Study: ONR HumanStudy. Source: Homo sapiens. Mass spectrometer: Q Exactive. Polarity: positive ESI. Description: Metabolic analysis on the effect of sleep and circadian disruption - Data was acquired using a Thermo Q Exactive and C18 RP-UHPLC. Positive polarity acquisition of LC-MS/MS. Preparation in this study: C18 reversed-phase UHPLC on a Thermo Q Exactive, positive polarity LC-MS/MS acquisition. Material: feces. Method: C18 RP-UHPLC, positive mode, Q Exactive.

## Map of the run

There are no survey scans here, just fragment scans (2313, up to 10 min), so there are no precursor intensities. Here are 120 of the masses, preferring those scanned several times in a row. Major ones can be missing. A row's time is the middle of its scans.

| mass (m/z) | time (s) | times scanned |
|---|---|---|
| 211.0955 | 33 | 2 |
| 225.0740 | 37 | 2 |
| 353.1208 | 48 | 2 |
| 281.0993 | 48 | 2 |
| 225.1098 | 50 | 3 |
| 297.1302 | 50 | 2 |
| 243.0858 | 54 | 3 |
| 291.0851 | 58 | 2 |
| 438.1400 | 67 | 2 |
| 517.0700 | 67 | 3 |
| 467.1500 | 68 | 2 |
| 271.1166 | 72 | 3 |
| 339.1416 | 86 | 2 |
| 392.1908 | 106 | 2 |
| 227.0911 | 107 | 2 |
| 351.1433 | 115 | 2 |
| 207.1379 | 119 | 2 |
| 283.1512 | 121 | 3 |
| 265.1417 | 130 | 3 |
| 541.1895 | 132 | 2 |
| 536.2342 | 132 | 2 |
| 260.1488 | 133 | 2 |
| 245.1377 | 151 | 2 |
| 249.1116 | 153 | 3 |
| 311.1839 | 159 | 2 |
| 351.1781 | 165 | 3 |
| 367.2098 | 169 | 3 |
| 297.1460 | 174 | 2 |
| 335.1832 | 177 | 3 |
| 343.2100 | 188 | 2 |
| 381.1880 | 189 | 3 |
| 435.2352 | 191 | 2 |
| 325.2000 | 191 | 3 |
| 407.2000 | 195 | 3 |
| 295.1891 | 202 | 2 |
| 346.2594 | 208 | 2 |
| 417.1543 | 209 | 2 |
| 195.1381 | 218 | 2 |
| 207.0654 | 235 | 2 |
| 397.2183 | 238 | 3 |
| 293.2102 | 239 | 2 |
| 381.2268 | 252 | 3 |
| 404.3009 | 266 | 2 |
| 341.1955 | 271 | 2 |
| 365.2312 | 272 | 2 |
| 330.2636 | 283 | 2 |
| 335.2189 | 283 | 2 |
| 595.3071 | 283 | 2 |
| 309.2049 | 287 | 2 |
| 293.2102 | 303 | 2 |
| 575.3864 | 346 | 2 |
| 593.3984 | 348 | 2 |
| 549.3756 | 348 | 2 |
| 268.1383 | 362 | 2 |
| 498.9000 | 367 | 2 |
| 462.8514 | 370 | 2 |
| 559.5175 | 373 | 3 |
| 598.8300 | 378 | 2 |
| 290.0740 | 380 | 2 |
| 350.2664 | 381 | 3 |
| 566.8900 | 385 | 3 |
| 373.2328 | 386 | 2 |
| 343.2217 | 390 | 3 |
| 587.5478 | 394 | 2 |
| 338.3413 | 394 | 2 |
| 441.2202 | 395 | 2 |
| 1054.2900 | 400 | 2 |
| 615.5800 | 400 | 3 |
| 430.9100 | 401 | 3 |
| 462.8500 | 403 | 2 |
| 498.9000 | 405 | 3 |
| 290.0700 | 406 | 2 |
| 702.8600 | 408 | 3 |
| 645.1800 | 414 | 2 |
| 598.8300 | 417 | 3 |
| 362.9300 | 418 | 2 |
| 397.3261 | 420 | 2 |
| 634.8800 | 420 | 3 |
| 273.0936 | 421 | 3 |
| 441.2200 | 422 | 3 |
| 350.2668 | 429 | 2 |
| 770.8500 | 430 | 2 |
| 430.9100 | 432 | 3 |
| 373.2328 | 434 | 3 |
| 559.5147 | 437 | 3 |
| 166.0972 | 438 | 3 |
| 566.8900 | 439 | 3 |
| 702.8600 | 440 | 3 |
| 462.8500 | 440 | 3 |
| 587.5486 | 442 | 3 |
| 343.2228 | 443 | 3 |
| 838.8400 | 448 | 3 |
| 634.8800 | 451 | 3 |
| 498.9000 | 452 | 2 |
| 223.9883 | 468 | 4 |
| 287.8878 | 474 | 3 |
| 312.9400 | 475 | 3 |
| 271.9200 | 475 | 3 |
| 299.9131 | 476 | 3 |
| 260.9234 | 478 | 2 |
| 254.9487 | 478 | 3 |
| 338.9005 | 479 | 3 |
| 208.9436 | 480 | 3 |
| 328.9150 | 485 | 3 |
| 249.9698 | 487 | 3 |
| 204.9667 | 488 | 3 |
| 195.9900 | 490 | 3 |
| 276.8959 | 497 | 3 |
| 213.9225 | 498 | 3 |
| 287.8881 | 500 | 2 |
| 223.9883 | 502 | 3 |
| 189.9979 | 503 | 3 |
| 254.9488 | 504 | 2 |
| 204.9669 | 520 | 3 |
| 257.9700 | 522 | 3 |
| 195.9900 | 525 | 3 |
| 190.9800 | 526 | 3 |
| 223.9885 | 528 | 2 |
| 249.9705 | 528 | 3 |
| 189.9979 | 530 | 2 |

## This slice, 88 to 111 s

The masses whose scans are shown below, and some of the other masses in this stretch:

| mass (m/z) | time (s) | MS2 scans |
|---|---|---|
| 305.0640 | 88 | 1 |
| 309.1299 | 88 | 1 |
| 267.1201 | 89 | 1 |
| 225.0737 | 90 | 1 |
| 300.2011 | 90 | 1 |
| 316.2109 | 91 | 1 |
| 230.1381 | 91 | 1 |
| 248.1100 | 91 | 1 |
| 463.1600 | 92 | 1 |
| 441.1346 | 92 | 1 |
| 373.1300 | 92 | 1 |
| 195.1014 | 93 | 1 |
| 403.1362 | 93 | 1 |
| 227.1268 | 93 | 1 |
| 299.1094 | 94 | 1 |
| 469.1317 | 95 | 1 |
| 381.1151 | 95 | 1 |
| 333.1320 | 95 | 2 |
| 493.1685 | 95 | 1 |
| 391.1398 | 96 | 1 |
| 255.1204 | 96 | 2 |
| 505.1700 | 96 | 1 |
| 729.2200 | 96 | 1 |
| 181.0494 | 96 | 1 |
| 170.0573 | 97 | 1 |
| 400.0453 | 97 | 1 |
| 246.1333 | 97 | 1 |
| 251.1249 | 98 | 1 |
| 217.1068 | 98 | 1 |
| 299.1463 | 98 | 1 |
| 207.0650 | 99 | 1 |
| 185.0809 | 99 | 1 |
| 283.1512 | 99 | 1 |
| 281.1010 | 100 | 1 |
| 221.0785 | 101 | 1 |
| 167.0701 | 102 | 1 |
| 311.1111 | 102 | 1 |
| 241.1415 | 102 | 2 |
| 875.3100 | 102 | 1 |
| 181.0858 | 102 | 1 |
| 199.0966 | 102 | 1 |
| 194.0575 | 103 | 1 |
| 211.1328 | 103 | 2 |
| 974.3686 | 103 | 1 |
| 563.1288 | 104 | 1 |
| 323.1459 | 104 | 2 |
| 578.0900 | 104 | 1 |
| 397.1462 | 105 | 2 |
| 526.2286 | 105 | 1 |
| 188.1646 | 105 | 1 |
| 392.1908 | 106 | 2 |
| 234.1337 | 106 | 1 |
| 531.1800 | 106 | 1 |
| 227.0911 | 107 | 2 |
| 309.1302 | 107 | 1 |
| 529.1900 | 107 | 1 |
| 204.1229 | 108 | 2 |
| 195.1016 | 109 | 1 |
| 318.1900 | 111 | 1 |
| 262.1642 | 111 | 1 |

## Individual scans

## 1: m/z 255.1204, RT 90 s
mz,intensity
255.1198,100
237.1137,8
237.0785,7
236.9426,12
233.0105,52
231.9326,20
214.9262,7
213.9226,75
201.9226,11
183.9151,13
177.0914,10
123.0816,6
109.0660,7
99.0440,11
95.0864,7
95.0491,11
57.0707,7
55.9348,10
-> Ion formula probably C11H20NaO5+. Some main peaks are unassigned, so the spectrum may be mixed.

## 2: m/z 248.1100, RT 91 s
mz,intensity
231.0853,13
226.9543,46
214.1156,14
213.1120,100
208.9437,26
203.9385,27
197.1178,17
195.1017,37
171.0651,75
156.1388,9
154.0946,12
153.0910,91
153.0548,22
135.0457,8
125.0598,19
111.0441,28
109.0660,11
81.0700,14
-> Ion formula probably C13H15N2O3+. The selected precursor is its M+1 isotope peak.

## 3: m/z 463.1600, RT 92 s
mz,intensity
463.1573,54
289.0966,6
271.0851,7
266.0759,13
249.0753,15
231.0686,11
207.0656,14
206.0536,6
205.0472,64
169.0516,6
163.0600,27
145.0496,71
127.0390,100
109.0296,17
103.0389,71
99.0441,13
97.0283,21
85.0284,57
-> Ion formula probably C21H28NaO10+. This scan alone may not settle the call.
Ranked candidates for C21H28O10 [M+Na]+:
- 0.11 COc1cc(C(O)C(CO)Oc2c(OC)cc(C(O)C(O)CO)cc2OC)ccc1O
- 0.89 other
Peak formulas, by exact mass:
- 85.0284 C4H5O2+
- 97.0283 C5H5O2+
- 99.0441 C5H7O2+
- 103.0389 C4H7O3+
- 109.0296 C6H5O2+
- 127.0390 C6H7O3+
- 145.0496 C6H9O4+
- 163.0600 C6H11O5+
- 205.0472 C9H10NaO4+
- 207.0656 C11H11O4+
- 463.1573 precursor

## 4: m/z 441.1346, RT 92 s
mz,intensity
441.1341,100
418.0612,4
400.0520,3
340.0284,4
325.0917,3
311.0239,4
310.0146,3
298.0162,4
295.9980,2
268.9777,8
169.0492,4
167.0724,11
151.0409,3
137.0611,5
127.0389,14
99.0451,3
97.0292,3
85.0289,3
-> Ion formula probably C18H26NaO11+. This ion alone may not settle the call.

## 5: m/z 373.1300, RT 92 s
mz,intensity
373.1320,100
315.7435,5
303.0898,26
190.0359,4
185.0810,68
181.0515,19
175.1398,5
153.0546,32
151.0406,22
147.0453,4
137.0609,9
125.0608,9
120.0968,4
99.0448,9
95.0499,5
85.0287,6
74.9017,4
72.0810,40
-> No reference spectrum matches. Candidate ion formulas, none certain: C21H17N4O3+, score 0.10. Small ions: 137.0609 C8H9O2+, 125.0608 C7H9O2+, 99.0448 C5H7O2+, 95.0499 C6H7O+, 85.0287 C4H5O2+, 72.0810 C4H10N+.

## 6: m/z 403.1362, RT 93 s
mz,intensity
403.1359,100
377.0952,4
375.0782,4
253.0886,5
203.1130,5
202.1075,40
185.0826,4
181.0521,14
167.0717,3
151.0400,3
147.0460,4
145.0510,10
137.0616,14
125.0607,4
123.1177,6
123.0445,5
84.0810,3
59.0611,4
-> Ion formula probably C19H24NaO8+. This ion alone may not settle the call.

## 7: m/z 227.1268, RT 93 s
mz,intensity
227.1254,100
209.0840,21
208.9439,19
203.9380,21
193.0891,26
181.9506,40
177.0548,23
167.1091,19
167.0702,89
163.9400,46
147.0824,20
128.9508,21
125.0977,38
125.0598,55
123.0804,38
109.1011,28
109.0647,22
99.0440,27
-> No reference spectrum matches. No confident formula. Small ions: 109.1011 C8H13+.

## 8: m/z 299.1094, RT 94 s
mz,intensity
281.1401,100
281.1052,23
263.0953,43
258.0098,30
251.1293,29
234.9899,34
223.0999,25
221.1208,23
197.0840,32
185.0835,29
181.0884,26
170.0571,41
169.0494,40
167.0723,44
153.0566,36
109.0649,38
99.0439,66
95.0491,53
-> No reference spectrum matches. No confident formula.

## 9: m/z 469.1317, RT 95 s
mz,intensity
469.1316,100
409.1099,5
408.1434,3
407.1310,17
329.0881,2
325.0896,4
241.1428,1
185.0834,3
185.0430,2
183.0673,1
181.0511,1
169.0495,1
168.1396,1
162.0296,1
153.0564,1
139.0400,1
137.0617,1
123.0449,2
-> Tentatively COc1cc(OC2OC(COC(=O)CC(C)(O)CC(=O)O)C(O)C(O)C2O)ccc1O or a related isomer (C19H26O12, [M+Na]+).
Peak formulas, by exact mass:
- 123.0449 C7H7O2+
- 139.0400 C7H7O3+
- 169.0495 C8H9O4+
- 329.0881 C14H17O9+
- 407.1310 C18H24NaO9+
- 409.1099 C17H22NaO10+
- 469.1316 precursor

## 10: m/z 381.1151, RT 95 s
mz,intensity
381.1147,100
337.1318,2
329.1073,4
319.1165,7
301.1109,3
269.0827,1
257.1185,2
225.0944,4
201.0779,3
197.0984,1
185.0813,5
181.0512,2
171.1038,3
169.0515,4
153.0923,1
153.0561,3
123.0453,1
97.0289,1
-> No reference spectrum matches. No confident formula. Small ions: 153.0923 C9H13O2+, 123.0453 C7H7O2+.

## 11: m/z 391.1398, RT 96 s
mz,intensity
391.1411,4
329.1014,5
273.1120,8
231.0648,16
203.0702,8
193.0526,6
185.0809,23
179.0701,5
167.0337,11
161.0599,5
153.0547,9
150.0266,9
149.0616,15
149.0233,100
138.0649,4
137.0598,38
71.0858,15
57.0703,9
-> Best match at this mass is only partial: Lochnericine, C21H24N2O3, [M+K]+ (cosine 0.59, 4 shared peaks). No confident formula. Small ions: 71.0858 C5H11+, 57.0703 C4H9+.

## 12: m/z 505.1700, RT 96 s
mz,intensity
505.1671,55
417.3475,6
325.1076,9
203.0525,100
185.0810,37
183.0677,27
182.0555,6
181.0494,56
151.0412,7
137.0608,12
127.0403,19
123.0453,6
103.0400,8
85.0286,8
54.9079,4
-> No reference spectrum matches. No confident formula. Small ions: 123.0453 C7H7O2+, 85.0286 C4H5O2+.

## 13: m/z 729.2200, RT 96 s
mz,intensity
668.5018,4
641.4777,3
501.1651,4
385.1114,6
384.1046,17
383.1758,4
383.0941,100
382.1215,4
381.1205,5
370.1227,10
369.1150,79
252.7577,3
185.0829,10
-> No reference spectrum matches. Candidate ion formulas, none certain: C38H38N2O11P+, score 0.10.

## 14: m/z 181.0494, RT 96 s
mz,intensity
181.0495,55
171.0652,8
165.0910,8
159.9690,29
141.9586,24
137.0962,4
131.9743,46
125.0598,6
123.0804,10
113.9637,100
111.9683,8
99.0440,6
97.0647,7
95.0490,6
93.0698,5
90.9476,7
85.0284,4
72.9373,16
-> The ion is C9H9O4+. Some main peaks are unassigned, so the spectrum may be mixed.

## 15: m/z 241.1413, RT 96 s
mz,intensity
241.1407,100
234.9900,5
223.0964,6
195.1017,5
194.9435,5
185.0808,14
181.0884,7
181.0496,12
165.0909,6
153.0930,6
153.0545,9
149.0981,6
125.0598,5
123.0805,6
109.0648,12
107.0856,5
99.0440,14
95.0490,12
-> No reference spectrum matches. No confident formula.

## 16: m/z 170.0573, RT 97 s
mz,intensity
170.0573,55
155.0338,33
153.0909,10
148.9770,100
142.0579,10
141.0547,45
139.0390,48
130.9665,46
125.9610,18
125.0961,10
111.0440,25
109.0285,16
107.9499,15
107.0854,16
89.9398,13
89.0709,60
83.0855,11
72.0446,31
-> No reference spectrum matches. No confident formula. Small ions: 89.0709 C3H9N2O+, 72.0446 C3H6NO+.

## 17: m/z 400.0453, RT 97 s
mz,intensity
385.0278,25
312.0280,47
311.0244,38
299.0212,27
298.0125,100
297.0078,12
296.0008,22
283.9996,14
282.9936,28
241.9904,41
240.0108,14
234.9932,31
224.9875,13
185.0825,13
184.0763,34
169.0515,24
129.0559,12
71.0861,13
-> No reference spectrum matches. Candidate ion formulas, none certain: C17H15NNaO7S+, score 0.18; C14H14N3O9S+, score 0.11. Small ions: 71.0861 C5H11+.

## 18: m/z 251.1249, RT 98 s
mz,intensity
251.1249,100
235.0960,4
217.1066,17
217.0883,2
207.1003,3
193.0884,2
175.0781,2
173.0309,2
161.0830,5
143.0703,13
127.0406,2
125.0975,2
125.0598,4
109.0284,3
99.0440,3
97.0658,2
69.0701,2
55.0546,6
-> Ion formula probably C12H20NaO4+. This scan alone may not settle the call.

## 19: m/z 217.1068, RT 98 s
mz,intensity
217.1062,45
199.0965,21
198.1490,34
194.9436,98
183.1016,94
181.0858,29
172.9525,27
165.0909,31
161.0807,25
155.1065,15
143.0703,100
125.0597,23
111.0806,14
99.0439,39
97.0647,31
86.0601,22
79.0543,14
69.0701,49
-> Ion C10H17O5+, likely [M+H]+ of C10H16O5; structure open.
Peak formulas, by exact mass:
- 69.0701 C5H9+
- 79.0543 C6H7+
- 97.0647 C6H9O+
- 99.0439 C5H7O2+
- 111.0806 C7H11O+
- 125.0597 C7H9O2+
- 143.0703 C7H11O3+
- 155.1065 C9H15O2+
- 161.0807 C7H13O4+
- 181.0858 C10H13O3+
- 199.0965 C10H15O4+
- 217.1062 precursor

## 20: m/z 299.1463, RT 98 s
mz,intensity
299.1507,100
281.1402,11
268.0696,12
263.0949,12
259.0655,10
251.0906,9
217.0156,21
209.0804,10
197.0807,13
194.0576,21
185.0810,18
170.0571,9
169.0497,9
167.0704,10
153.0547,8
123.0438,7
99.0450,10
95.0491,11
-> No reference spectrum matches. No confident formula. Small ions: 99.0450 C5H7O2+.

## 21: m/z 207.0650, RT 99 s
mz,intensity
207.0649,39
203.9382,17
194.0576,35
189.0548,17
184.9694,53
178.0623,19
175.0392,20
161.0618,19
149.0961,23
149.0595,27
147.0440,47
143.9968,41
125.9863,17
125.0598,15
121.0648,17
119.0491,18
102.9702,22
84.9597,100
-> The ion is C11H11O4+.

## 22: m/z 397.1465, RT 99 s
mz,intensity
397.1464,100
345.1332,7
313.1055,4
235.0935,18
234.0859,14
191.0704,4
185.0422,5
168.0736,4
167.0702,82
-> Tentatively Dihydrosyringin, COc1cc(CCCO)cc(OC)c1OC1OC(CO)C(O)C(O)C1O or a related isomer (C17H26O9, [M+Na]+).
Ranked candidates for C17H26O9 [M+Na]+:
- 0.41 Dihydrosyringin, COc1cc(CCCO)cc(OC)c1OC1OC(CO)C(O)C(O)C1O
- 0.59 other
Peak formulas, by exact mass:
- 167.0702 C9H11O3+
- 185.0422 C6H10NaO5+
- 191.0704 C11H11O3+
- 235.0935 C11H16NaO4+
- 397.1464 precursor

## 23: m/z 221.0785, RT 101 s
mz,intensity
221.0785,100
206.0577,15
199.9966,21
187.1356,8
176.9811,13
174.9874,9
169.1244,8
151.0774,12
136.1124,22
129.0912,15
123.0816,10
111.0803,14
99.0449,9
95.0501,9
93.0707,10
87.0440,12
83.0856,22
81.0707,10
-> Ion C10H14NaO4+, likely [M+Na]+ of C10H14O4; structure open.

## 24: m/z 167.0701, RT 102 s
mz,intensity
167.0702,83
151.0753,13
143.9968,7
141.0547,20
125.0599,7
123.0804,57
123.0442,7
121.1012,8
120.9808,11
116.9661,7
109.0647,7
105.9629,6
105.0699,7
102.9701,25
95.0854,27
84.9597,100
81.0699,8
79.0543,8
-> Ion C9H11O3+, likely [M+H]+ of C9H10O3; structure open.

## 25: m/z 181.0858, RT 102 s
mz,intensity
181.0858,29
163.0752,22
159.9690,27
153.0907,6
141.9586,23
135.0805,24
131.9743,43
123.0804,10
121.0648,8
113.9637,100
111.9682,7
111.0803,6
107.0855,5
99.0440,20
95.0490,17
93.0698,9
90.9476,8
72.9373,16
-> Comes out with scan 19, and the two masses fit one molecule, C10H16O5, as [M+H]+ there and [M+H-2H2O]+ here. The ion is then C10H13O3+.

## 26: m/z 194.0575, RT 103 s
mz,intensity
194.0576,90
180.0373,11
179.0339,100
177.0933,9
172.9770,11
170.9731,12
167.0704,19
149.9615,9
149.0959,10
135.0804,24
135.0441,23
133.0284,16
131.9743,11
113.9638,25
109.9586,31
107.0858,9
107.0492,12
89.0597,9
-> Reads as calcium adduct ion (CaC5H13N3ONa+).

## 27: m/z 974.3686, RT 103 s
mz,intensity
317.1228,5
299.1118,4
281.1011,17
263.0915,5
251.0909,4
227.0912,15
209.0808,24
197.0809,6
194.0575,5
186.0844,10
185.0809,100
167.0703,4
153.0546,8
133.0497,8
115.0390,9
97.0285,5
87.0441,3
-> Ion formula probably C40H64NO26+.
Peak formulas, by exact mass:
- 97.0285 C5H5O2+
- 115.0390 C5H7O3+
- 133.0497 C5H9O4+
- 153.0546 C8H9O3+
- 185.0809 C9H13O4+
- 197.0809 C10H13O4+
- 209.0808 C11H13O4+
- 227.0912 C11H15O5+
- 251.0909 C13H15O5+
- 263.0915 C14H15O5+
- 281.1011 C14H17O6+
- 317.1228 C14H21O8+

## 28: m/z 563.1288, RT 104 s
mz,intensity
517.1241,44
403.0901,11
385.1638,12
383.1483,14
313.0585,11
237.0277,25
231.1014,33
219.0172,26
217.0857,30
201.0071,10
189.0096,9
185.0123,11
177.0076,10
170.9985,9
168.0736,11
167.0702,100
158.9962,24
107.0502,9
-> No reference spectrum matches. No confident formula. Mass differences fit CH2O2 to 517.1241. Small ions: 107.0502 C7H7O+.

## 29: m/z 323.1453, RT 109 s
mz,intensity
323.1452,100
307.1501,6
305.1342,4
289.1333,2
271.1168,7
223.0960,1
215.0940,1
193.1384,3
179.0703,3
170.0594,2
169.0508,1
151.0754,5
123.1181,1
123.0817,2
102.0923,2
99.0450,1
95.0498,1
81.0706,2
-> Ion C15H24NaO6+, likely [M+Na]+ of C15H24O6; structure open. This ion alone may not settle the call.
Peak formulas, by exact mass:
- 81.0706 C6H9+
- 95.0498 C6H7O+
- 99.0450 C5H7O2+
- 123.1181 C9H15+
- 151.0754 C9H11O2+
- 169.0508 C8H9O4+
- 179.0703 C10H11O3+
- 223.0960 C12H15O4+
- 305.1342 C15H22NaO5+
- 323.1452 precursor

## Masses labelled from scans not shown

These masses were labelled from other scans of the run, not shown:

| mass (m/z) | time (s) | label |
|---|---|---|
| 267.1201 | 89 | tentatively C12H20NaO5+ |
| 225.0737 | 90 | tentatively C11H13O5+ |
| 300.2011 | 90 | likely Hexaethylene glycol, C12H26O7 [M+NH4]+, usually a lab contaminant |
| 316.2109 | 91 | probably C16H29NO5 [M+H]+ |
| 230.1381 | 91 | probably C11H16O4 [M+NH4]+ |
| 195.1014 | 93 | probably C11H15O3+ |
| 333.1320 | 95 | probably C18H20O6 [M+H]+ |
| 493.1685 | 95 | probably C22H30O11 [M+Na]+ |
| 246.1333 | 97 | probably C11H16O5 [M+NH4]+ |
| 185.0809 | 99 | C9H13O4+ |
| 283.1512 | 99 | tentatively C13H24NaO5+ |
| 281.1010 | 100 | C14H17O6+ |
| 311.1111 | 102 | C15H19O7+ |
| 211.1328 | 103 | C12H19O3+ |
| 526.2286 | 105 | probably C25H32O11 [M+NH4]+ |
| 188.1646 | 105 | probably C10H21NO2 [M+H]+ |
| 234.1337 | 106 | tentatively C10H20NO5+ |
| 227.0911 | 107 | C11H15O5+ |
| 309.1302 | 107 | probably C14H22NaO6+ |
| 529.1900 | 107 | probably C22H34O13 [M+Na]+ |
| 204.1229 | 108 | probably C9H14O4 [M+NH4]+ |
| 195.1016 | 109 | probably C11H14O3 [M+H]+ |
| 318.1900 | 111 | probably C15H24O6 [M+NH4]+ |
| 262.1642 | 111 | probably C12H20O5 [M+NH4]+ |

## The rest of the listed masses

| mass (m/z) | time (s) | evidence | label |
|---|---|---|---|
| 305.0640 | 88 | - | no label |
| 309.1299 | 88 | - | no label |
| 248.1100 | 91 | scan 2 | perhaps an isotope peak of C13H15N2O3+ |
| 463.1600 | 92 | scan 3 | tentatively C21H28NaO10+ |
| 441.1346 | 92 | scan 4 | tentatively C18H26NaO11+ |
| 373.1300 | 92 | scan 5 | no label |
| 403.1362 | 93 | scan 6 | tentatively C19H24NaO8+ |
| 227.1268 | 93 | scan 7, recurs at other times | no label (perhaps background, or a peak's tail) |
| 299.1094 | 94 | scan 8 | no label |
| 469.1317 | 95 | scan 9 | tentatively COc1cc(OC2OC(COC(=O)CC(C)(O)CC(=O)O)C(O)C(O)C2O)ccc1O or an isomer, C19H26O12 [M+Na]+ |
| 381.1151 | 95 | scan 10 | no label |
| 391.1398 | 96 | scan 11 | no label |
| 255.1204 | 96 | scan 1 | tentatively C11H20NaO5+ (the spectrum may be mixed) |
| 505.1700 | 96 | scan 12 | no label |
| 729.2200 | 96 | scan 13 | no label |
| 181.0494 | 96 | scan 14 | probably C9H9O4+ (the spectrum may be mixed) |
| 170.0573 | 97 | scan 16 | no label |
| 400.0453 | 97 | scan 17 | no label |
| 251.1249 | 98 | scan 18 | tentatively C12H20NaO4+ |
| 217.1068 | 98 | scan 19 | probably C10H16O5 [M+H]+ |
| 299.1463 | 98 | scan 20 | no label |
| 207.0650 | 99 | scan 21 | probably C11H11O4+ |
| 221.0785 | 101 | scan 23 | probably C10H14O4 [M+Na]+ |
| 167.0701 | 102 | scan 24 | probably C9H10O3 [M+H]+ |
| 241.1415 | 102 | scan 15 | no label |
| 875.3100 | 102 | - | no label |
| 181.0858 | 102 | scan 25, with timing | probably [M+H-2H2O]+ of the molecule that gives 217.1068 (C10H16O5) |
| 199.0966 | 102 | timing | probably [M+H-H2O]+ of the molecule that gives 217.1068 (C10H16O5) |
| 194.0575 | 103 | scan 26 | probably a calcium adduct ion |
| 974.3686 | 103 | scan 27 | tentatively C40H64NO26+ |
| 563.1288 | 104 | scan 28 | no label |
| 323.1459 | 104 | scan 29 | probably C15H24O6 [M+Na]+ |
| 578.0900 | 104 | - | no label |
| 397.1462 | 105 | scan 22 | tentatively Dihydrosyringin or an isomer, C17H26O9 [M+Na]+ |
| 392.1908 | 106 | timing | probably [M+NH4]+ of the molecule that gives 397.1462 (tentatively Dihydrosyringin or an isomer) |
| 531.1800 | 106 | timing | probably [M+Na]+ of the molecule that gives 526.2286 (C25H32O11) |

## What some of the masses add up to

- At 98 s, 3 masses probably come from one molecule, C10H16O5: 217.1068 [M+H]+, 199.0966 [M+H-H2O]+ and 181.0858 [M+H-2H2O]+.
- At 105 s, 2 masses probably come from one molecule, tentatively Dihydrosyringin or an isomer (C17H26O9): 397.1462 [M+Na]+ and 392.1908 [M+NH4]+.
- At 105 s, 2 masses probably come from one molecule, C25H32O11: 526.2286 [M+NH4]+ and 531.1800 [M+Na]+.